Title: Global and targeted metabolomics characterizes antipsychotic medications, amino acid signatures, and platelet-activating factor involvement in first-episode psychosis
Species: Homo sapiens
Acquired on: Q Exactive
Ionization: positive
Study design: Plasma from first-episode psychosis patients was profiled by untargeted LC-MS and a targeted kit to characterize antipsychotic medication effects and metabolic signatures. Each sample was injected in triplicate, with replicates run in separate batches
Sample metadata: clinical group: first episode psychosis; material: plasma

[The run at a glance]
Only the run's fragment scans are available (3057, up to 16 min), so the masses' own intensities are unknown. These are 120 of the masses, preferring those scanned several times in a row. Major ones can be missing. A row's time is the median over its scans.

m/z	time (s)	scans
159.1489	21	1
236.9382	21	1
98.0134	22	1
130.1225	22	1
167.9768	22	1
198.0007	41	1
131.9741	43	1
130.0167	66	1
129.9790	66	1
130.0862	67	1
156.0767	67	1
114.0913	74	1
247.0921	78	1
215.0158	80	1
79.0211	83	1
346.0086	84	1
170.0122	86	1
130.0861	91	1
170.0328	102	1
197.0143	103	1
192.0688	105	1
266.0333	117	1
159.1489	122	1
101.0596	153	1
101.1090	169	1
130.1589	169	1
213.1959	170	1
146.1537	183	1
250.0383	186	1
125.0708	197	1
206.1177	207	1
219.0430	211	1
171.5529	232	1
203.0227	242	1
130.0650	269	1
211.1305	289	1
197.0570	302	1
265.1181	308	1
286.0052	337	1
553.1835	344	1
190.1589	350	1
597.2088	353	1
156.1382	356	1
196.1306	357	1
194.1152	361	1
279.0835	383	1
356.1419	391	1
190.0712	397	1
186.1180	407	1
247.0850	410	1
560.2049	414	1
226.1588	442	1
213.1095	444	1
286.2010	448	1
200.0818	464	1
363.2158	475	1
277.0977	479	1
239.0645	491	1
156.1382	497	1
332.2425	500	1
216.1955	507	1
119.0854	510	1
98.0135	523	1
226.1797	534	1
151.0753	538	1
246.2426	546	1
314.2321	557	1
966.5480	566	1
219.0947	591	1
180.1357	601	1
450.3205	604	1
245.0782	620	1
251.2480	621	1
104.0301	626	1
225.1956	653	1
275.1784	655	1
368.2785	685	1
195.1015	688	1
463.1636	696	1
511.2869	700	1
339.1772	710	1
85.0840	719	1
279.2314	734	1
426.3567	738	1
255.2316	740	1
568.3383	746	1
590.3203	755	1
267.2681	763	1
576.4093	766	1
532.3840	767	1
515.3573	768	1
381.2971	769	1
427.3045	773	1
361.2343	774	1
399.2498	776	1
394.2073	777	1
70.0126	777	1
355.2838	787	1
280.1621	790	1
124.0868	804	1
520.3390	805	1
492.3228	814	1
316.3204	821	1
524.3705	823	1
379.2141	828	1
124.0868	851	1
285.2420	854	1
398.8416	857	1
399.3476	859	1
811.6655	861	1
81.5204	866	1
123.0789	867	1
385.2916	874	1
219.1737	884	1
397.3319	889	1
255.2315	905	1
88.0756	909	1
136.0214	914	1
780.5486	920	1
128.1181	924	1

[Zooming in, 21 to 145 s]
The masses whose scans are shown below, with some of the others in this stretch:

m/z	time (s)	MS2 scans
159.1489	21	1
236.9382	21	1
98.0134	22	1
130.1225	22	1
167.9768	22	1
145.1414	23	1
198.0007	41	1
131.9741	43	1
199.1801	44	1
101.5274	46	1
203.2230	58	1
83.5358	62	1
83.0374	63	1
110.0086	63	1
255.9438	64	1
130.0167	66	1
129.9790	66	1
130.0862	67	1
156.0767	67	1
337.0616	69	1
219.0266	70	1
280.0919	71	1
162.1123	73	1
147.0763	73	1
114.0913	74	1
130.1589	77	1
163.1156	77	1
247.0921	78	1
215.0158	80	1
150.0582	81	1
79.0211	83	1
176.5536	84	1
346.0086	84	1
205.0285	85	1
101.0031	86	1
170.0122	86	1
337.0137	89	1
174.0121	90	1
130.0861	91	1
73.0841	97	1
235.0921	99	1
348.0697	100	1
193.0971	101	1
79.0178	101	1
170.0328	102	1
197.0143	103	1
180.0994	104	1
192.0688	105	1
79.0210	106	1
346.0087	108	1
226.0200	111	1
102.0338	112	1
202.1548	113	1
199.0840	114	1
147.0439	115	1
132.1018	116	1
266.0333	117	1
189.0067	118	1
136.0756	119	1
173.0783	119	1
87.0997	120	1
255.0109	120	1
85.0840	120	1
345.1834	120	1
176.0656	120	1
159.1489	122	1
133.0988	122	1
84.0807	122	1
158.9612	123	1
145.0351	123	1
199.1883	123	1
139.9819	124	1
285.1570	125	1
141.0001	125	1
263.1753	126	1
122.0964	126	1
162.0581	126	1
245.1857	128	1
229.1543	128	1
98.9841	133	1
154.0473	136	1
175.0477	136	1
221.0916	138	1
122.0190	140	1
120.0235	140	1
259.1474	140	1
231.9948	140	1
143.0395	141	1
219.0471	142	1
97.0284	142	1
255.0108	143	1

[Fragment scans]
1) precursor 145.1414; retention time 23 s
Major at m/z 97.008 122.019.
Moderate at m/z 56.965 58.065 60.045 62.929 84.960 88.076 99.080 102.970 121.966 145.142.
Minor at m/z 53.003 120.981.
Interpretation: Composition C8H18NO+; not identified further. The selected precursor is its M+1 isotope peak.

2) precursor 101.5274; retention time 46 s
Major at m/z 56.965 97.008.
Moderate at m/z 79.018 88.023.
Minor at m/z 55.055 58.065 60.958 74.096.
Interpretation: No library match. No formula scored well.

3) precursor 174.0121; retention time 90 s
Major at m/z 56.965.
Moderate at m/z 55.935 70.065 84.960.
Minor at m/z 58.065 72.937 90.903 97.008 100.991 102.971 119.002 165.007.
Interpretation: Likely inorganic or metal-containing ion.

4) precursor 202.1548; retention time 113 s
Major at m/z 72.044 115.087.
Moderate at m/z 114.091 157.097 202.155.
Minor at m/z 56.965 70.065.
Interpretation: Likely 1,1-dimethyl-3-(2-morpholin-4-ylethyl)urea, CN(C)C(=O)NCCN1CCOCC1 (C9H19N3O2, [M+H]+). Likely class: Oxazinanes.
Structure candidates for C9H19N3O2 [M+H]+, most likely first: 1,1-dimethyl-3-(2-morpholin-4-ylethyl)urea, CN(C)C(=O)NCCN1CCOCC1 79%; something else 21%
Peak assignments: 202.155 C9H20N3O2+ precursor; 157.097 C7H13N2O2+ (C2H7N lost); 115.087 C5H11N2O+ (*CCNC(=O)N(C)C); 114.091 C6H12NO+ (*CCN1CCOCC1); 72.044 C3H6NO+ (C6H14N2O lost); 70.065 C4H8N+ (C5H12N2O2 lost)

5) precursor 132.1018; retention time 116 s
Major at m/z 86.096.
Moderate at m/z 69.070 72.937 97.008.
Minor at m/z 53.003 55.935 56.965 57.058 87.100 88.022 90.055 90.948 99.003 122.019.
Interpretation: [M+H]+ of C6H13NO2; a weak lead is Isoleucine, CCC(C)C(N)C(=O)O or something close to it. Likely class: Carboxylic acids and derivatives.
Peak assignments: 86.096 C5H12N+ (CH2O2 lost); 69.070 C5H9+ (CH5NO2 lost); 53.003 C3HO+

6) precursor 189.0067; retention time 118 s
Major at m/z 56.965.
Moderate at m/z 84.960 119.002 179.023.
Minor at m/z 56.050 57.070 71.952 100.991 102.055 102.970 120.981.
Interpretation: Likely calcium adduct ion: CaC5H9O5+.

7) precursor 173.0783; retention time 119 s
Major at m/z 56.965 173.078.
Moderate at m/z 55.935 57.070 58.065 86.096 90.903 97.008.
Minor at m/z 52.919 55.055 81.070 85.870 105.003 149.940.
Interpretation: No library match. No formula scored well. Fragments with one fitting formula: 57.070 C4H9+.

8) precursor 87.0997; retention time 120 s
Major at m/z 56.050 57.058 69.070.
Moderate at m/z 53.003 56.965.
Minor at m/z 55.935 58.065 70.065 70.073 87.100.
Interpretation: Composition C5H12N+; not identified further. The selected precursor is its M+1 isotope peak.

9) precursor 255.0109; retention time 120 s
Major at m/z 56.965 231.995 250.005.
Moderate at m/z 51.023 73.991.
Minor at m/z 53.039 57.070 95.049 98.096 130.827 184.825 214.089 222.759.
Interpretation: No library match. No formula scored well. Fragments with one fitting formula: 51.023 C4H3+.

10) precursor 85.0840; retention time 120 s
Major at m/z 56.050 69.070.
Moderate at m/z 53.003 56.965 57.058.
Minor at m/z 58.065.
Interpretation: Composition C5H10N+; not identified further. The selected precursor is its M+1 isotope peak.

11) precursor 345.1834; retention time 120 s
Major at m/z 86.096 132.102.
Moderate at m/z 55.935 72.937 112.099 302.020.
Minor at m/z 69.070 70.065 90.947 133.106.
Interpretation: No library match. Ranked ion formulas (unconfirmed): C16H29N2O4S+ 0.36. Fragments with one fitting formula: 132.102 C6H14NO2+, 86.096 C5H12N+, 69.070 C5H9+. Often a marker: 86.096 (leucine or isoleucine immonium); isomers are possible.

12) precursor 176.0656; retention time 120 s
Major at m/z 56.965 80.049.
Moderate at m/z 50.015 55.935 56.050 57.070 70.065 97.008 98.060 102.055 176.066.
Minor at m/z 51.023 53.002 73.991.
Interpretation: Appears at about the same time as scan 5, and together they fit one molecule, C6H13NO2, as [M+H]+ there and [M+2Na-H]+ here. Without that clue: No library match. No formula scored well. Fragments with one fitting formula: 102.055 C4H8NO2+, 98.060 C5H8NO+.

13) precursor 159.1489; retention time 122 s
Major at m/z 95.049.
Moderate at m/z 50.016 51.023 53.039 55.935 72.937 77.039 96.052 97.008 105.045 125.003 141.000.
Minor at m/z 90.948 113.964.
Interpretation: Ion formula probably C8H19N2O+. Much of the strong signal is not assigned to this ion.

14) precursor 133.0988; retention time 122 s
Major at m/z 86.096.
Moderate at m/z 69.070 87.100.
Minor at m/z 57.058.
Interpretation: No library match. No formula scored well. Fragments with one fitting formula: 86.096 C5H12N+, 69.070 C5H9+. Often a marker: 86.096 (leucine or isoleucine immonium); isomers are possible.

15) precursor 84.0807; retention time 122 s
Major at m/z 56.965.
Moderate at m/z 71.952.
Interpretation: Composition C5H10N+; not identified further. This scan alone may not settle the call. Much of the strong signal is not assigned to this ion.

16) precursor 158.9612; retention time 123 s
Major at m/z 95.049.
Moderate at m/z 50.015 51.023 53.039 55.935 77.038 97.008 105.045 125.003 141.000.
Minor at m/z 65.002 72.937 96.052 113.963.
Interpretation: Likely iron adduct ion: FeC3H5NO3+. This scan alone may not settle the call.

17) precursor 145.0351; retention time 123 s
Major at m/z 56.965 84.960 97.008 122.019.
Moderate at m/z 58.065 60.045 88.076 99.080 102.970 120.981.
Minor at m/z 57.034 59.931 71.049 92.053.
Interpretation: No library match. No formula scored well. Fragments with one fitting formula: 71.049 C4H7O+.

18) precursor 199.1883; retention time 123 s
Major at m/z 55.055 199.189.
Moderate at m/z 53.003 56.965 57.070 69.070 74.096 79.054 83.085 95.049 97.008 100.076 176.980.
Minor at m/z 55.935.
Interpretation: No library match. No formula scored well. Fragments with one fitting formula: 74.096 C4H12N+.

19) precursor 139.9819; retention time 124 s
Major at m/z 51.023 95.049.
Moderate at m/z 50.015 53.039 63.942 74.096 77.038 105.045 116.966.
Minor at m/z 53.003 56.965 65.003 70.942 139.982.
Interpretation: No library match. No formula scored well.

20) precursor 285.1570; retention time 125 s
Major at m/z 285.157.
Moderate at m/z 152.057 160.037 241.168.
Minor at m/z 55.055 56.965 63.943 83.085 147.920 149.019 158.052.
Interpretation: Composition C15H22N2NaO2+; not identified further. This scan alone may not settle the call.

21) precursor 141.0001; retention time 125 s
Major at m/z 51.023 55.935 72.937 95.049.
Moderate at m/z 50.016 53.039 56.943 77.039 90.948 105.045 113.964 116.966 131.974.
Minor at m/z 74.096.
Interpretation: Composition C6H5O2S+; not identified further. Much of the strong signal is not assigned to this ion.

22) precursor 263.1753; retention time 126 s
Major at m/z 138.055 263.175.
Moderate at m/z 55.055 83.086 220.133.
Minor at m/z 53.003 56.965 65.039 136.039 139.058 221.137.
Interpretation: Ion formula probably C15H23N2O2+.
Structure candidates for C15H22N2O2 [M+H]+, most likely first: 4-(2-aminoethoxy)-N-cyclohexylbenzamide, NCCOc1ccc(C(=O)NC2CCCCC2)cc1 10%; something else 90%
Peak assignments: 263.175 C15H23N2O2+ precursor; 220.133 C13H18NO2+ (C2H5N lost); 138.055 C7H8NO2+ (C8H15N lost); 83.086 C6H11+ (C9H12N2O2 lost); 55.055 C4H7+

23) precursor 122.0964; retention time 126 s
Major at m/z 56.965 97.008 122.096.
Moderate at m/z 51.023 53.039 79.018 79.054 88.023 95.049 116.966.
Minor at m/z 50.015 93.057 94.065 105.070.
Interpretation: Composition C8H12N+; not identified further. This scan alone may not settle the call. Much of the strong signal is not assigned to this ion.

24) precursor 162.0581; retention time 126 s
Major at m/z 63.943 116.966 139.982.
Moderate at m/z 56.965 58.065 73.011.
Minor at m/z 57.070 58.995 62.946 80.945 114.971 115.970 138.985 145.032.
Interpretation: Composition C6H12NO2S+; not identified further. Much of the strong signal is not assigned to this ion.

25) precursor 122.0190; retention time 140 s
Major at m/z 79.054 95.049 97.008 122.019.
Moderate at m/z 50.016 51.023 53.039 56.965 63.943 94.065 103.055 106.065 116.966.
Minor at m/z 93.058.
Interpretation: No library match. No formula scored well. Fragments with one fitting formula: 51.023 C4H3+.

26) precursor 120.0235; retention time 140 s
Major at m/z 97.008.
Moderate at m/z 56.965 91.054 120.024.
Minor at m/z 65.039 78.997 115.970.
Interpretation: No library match. No formula scored well.

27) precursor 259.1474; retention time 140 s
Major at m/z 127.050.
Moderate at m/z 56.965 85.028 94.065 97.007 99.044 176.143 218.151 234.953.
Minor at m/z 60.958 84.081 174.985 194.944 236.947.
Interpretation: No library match. Ranked ion formulas (unconfirmed): C12H23N2O2S+ 0.10. Fragments with one fitting formula: 127.050 C5H7N2O2+, 99.044 C5H7O2+, 94.065 C6H8N+, 85.028 C4H5O2+, 84.081 C5H10N+.

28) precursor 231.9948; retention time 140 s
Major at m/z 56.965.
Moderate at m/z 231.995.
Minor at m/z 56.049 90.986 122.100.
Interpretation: Likely inorganic or metal-containing ion.

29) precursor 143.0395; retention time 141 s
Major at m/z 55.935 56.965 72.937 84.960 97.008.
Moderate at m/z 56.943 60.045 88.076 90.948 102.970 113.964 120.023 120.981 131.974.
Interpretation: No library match. No formula scored well.

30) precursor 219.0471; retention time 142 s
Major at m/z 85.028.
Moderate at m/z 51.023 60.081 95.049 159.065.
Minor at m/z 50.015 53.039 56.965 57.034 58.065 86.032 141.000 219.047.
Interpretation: Likely Diphenylsulfone, O=S(=O)(c1ccccc1)c1ccccc1 (C12H10O2S, [M+H]+). Likely class: Benzene and substituted derivatives. This scan alone may not settle the call.
Structure candidates for C12H10O2S [M+H]+, most likely first: Diphenylsulfone, O=S(=O)(c1ccccc1)c1ccccc1 87%; something else 13%
Peak assignments: 219.047 C12H11O2S+ precursor; 141.000 C6H5O2S+ (*S(=O)(=O)c1ccccc1); 95.049 C6H7O+ (C6H4OS lost); 85.028 C4H5O2+ (C8H6S lost); 57.034 C3H5O+ (C9H6OS lost); 53.039 C4H5+ (C8H6O2S lost); 51.023 C4H3+ (C8H8O2S lost)

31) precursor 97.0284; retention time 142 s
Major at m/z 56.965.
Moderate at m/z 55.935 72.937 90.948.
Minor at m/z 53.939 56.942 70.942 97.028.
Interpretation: Likely inorganic or metal-containing ion.

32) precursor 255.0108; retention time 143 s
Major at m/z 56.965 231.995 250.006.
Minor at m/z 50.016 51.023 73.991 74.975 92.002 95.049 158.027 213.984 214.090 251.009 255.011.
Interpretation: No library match. No formula scored well. Fragments with one fitting formula: 51.023 C4H3+.

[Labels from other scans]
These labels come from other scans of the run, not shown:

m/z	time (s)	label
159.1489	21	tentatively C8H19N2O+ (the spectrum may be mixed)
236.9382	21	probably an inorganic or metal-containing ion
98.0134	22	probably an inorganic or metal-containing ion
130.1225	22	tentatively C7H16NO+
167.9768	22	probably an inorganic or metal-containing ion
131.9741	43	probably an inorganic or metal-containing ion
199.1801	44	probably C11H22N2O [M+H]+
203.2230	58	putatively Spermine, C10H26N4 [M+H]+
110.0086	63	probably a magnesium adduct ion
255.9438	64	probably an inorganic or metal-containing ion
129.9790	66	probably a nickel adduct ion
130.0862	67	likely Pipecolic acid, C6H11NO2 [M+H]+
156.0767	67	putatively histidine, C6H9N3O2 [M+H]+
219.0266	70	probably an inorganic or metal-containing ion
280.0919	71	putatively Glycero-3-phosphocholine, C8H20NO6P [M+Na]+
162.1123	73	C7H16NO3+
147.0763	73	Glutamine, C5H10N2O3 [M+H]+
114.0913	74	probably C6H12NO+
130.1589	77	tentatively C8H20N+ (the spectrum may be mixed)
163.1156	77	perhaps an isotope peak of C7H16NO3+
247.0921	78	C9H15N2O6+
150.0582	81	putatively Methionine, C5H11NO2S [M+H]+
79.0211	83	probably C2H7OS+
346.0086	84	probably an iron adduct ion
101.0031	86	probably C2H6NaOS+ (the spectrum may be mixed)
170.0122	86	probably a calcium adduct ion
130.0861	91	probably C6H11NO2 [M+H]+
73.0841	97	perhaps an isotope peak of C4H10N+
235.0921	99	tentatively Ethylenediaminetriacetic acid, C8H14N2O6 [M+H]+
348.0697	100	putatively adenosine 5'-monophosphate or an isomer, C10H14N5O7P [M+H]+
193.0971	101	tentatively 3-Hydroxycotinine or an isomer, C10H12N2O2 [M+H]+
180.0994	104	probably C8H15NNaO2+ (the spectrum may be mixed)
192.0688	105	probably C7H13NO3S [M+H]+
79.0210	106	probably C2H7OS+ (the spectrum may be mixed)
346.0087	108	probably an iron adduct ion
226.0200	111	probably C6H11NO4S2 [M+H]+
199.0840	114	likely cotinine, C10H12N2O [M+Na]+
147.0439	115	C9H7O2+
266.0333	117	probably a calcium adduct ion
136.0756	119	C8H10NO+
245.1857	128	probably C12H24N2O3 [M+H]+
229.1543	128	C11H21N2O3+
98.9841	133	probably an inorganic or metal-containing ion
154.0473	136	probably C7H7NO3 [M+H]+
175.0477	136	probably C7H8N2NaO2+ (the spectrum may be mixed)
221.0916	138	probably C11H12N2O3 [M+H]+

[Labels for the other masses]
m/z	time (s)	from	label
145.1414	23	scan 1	perhaps an isotope peak of C8H18NO+
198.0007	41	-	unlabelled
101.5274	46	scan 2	unlabelled
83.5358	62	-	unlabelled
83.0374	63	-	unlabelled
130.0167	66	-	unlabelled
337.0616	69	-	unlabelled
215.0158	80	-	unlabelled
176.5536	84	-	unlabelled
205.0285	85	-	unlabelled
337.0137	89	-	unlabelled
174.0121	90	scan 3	probably an inorganic or metal-containing ion
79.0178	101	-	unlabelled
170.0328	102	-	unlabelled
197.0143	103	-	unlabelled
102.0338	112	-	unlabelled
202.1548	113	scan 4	likely 1,1-dimethyl-3-(2-morpholin-4-ylethyl)urea, C9H19N3O2 [M+H]+
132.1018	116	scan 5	tentatively Isoleucine or an isomer, C6H13NO2 [M+H]+
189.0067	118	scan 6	probably a calcium adduct ion
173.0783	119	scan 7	unlabelled
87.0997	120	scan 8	perhaps an isotope peak of C5H12N+
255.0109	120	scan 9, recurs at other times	unlabelled (perhaps background, or a peak's tail)
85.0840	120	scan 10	perhaps an isotope peak of C5H10N+
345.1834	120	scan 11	unlabelled
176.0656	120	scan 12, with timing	probably [M+2Na-H]+ of the molecule that gives 132.1018 (tentatively Isoleucine or an isomer)
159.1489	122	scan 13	tentatively C8H19N2O+ (the spectrum may be mixed)
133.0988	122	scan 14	unlabelled
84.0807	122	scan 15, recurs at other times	probably C5H10N+ (the spectrum may be mixed) (perhaps background, or a peak's tail)
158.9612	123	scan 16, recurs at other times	probably an iron adduct ion (perhaps background, or a peak's tail)
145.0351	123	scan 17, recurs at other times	unlabelled (perhaps background, or a peak's tail)
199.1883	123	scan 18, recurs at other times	unlabelled (perhaps background, or a peak's tail)
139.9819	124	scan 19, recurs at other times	unlabelled (perhaps background, or a peak's tail)
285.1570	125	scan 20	probably C15H22N2NaO2+
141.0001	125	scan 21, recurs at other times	probably C6H5O2S+ (the spectrum may be mixed) (perhaps background, or a peak's tail)
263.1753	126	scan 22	tentatively C15H23N2O2+
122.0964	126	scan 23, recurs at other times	probably C8H12N+ (the spectrum may be mixed) (perhaps background, or a peak's tail)
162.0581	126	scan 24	probably C6H12NO2S+ (the spectrum may be mixed)
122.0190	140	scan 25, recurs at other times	unlabelled (perhaps background, or a peak's tail)
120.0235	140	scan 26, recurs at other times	unlabelled (perhaps background, or a peak's tail)
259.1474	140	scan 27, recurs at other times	unlabelled (perhaps background, or a peak's tail)
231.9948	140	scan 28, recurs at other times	probably an inorganic or metal-containing ion (perhaps background, or a peak's tail)
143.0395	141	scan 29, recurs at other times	unlabelled (perhaps background, or a peak's tail)
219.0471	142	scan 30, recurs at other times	likely Diphenylsulfone, C12H10O2S [M+H]+, usually a lab contaminant (perhaps background, or a peak's tail)
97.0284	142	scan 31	probably an inorganic or metal-containing ion
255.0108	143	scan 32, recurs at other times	unlabelled (perhaps background, or a peak's tail)

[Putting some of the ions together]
- At 116 s, 2 masses probably come from one molecule, tentatively Isoleucine or an isomer (C6H13NO2): 132.1018 [M+H]+ and 176.0656 [M+2Na-H]+.